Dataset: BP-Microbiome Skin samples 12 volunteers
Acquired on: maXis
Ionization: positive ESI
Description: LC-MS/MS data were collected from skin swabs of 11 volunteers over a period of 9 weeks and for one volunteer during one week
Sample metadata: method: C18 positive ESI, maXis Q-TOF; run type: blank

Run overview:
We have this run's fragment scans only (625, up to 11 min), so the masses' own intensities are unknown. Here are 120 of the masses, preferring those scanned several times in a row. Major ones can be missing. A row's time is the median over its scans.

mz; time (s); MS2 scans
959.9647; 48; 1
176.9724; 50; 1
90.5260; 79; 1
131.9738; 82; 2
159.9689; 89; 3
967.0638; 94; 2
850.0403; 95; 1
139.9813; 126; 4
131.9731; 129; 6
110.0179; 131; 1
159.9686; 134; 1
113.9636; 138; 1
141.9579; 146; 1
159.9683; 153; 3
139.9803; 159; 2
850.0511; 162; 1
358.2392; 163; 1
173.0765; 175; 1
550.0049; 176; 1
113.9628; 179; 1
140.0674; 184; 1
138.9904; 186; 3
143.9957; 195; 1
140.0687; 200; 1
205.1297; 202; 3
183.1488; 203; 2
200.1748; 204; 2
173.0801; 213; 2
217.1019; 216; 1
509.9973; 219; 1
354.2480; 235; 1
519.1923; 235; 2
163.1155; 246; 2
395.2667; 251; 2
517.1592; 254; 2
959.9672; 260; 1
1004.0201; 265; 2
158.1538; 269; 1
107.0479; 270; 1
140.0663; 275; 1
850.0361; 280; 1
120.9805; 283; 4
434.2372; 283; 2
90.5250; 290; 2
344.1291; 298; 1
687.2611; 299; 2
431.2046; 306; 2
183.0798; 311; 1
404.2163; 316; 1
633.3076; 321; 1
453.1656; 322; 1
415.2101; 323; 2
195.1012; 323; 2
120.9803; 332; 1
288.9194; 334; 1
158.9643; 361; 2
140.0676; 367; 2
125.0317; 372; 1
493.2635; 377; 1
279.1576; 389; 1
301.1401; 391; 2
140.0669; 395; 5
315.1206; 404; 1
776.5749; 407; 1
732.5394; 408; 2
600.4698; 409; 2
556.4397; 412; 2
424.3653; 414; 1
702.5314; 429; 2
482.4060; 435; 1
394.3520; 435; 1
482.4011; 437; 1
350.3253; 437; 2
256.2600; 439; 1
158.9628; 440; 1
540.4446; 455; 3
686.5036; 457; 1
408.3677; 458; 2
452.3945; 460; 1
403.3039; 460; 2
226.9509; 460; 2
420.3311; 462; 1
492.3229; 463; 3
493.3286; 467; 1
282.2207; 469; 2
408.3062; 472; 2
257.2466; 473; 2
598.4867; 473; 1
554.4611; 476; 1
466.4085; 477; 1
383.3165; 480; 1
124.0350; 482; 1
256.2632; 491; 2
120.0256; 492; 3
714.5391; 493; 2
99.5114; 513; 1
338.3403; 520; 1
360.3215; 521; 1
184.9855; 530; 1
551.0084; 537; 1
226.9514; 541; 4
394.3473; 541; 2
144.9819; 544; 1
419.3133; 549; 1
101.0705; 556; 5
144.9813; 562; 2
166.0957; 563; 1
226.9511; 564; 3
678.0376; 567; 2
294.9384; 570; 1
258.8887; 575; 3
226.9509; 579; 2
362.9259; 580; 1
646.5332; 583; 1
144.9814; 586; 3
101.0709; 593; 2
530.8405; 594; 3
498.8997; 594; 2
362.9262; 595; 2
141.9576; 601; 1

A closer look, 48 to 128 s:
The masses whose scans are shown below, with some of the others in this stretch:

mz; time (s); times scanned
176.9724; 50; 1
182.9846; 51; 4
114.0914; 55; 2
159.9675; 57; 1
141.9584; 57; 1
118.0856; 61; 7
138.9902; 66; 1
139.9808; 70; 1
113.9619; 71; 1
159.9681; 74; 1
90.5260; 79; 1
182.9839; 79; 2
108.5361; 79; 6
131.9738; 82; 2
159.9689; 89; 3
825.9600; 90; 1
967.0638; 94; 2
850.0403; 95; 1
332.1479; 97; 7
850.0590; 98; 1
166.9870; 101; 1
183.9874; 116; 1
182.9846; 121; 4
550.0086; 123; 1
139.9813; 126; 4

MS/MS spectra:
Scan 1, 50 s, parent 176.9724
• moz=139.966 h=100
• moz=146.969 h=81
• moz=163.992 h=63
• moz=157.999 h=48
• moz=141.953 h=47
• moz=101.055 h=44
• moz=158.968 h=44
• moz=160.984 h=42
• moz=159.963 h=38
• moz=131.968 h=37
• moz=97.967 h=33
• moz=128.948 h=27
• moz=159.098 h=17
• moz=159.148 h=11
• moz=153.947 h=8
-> Tentative composition CH7O6P2+. A better scan would help confirm this. Some main peaks are unassigned, so the spectrum may be mixed.

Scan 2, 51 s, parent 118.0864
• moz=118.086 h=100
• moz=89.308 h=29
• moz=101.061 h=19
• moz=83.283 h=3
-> Composition C5H12NO2+; not identified further. A better scan would help confirm this.

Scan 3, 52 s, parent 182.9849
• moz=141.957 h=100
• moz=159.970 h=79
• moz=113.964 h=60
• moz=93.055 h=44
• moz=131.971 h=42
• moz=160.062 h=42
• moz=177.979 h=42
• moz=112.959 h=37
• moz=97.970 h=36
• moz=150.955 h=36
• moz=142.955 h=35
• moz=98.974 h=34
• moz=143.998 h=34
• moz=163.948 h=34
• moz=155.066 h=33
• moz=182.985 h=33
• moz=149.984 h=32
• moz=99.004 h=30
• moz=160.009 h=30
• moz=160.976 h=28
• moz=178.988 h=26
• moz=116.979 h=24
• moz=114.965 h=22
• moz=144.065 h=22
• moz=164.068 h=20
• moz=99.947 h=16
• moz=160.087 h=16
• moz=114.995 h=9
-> Reads as inorganic or metal-containing ion. A better scan would help confirm this. Confidence 0.78.

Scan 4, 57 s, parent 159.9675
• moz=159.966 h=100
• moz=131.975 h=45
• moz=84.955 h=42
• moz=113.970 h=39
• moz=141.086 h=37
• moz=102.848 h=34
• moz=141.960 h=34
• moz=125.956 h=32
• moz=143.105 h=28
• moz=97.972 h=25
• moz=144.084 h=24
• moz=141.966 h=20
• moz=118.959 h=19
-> Reads as inorganic or metal-containing ion. A better scan would help confirm this. Confidence 0.65.

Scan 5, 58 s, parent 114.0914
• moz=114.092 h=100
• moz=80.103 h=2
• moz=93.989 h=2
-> Composition C6H12NO+; not identified further. A better scan would help confirm this.

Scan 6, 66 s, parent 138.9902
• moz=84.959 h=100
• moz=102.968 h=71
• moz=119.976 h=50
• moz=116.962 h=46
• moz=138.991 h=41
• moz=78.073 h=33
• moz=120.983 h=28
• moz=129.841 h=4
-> Reads as inorganic or metal-containing ion. Confidence 0.80.

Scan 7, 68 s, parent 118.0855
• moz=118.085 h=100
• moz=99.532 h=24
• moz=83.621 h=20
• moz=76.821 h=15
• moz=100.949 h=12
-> Tentative composition C5H12NO2+. A better scan would help confirm this.

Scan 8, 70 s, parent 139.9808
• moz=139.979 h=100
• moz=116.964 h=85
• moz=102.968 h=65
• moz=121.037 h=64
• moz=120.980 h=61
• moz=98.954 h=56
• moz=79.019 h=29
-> Reads as inorganic or metal-containing ion. A better scan would help confirm this. Confidence 0.73.

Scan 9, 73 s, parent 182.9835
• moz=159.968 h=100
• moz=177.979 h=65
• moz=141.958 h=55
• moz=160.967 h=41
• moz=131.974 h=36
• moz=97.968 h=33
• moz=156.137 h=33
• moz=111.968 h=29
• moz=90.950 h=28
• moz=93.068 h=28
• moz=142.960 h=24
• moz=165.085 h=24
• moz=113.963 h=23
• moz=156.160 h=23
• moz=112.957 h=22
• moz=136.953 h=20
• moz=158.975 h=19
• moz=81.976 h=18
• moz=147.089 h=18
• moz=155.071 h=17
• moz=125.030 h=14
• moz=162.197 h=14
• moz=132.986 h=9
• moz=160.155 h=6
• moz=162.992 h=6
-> Reads as inorganic or metal-containing ion. A better scan would help confirm this. Confidence 0.71.

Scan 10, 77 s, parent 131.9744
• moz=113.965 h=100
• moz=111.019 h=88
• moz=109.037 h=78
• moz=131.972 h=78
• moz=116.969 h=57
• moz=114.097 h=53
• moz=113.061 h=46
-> Reads as inorganic or metal-containing ion. A better scan would help confirm this. Confidence 0.66.

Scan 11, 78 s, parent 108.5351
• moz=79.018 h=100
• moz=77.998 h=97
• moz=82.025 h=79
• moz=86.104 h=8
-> Reads as inorganic or metal-containing ion. A better scan would help confirm this. Confidence 0.65.

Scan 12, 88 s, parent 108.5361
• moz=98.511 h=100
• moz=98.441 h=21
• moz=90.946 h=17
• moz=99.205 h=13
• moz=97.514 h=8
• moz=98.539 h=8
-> Reads as inorganic or metal-containing ion. A better scan would help confirm this. Confidence 0.78.

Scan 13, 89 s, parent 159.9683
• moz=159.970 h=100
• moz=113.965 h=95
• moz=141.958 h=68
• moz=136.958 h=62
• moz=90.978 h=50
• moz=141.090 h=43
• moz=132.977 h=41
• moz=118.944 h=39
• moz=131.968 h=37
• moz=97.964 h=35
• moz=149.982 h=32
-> Tentative composition C4H2NO4S+. A better scan would help confirm this. Some main peaks are unassigned, so the spectrum may be mixed.

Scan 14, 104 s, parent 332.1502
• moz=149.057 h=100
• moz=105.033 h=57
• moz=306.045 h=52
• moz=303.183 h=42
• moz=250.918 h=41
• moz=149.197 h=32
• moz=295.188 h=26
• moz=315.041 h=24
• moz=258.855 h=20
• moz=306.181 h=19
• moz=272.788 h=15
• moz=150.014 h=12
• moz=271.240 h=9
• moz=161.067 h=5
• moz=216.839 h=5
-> Composition C18H22NO5+; not identified further. A better scan would help confirm this. Some main peaks are unassigned, so the spectrum may be mixed.

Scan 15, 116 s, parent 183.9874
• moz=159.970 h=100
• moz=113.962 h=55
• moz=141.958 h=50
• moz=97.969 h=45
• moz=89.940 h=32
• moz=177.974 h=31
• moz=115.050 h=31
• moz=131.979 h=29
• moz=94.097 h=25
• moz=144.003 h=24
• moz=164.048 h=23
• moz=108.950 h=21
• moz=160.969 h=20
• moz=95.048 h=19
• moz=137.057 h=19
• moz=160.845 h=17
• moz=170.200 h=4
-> Reads as inorganic or metal-containing ion. A better scan would help confirm this. Confidence 0.78.

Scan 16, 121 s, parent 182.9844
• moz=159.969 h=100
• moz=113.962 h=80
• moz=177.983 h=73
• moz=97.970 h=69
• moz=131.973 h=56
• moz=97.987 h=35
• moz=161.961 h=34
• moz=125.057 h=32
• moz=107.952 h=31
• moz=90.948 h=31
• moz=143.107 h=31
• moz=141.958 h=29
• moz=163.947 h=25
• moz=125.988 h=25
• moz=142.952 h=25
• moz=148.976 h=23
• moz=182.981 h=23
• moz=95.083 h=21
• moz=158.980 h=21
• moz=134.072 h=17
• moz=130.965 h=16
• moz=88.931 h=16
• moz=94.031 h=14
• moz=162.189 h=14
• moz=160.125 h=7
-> Reads as inorganic or metal-containing ion. A better scan would help confirm this. Confidence 0.78.

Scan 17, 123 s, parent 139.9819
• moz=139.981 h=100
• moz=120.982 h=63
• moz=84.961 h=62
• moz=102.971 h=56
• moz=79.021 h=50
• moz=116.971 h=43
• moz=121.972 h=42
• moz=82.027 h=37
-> Reads as inorganic or metal-containing ion. A better scan would help confirm this. Confidence 0.75.

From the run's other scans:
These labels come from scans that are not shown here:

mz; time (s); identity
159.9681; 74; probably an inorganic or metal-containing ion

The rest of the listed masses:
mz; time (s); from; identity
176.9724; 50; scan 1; tentatively CH7O6P2+ (the spectrum may be mixed)
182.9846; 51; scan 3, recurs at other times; probably an inorganic or metal-containing ion (perhaps background, or a peak's tail)
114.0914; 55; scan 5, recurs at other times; probably C6H12NO+ (perhaps background, or a peak's tail)
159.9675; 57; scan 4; probably an inorganic or metal-containing ion
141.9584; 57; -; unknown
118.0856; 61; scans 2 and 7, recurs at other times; probably C5H12NO2+ (perhaps background, or a peak's tail)
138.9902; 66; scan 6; probably an inorganic or metal-containing ion
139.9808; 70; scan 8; probably an inorganic or metal-containing ion
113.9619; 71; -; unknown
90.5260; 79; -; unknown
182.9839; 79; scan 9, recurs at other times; probably an inorganic or metal-containing ion (perhaps background, or a peak's tail)
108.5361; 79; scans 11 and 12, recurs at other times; probably an inorganic or metal-containing ion (perhaps background, or a peak's tail)
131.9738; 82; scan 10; probably an inorganic or metal-containing ion
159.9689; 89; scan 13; tentatively C4H2NO4S+ (the spectrum may be mixed)
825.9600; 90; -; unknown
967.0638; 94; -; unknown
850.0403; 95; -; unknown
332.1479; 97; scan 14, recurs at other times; probably C18H22NO5+ (the spectrum may be mixed) (perhaps background, or a peak's tail)
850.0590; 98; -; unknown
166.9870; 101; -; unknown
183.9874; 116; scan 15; probably an inorganic or metal-containing ion
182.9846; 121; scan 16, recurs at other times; probably an inorganic or metal-containing ion (perhaps background, or a peak's tail)
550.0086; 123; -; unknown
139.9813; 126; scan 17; probably an inorganic or metal-containing ion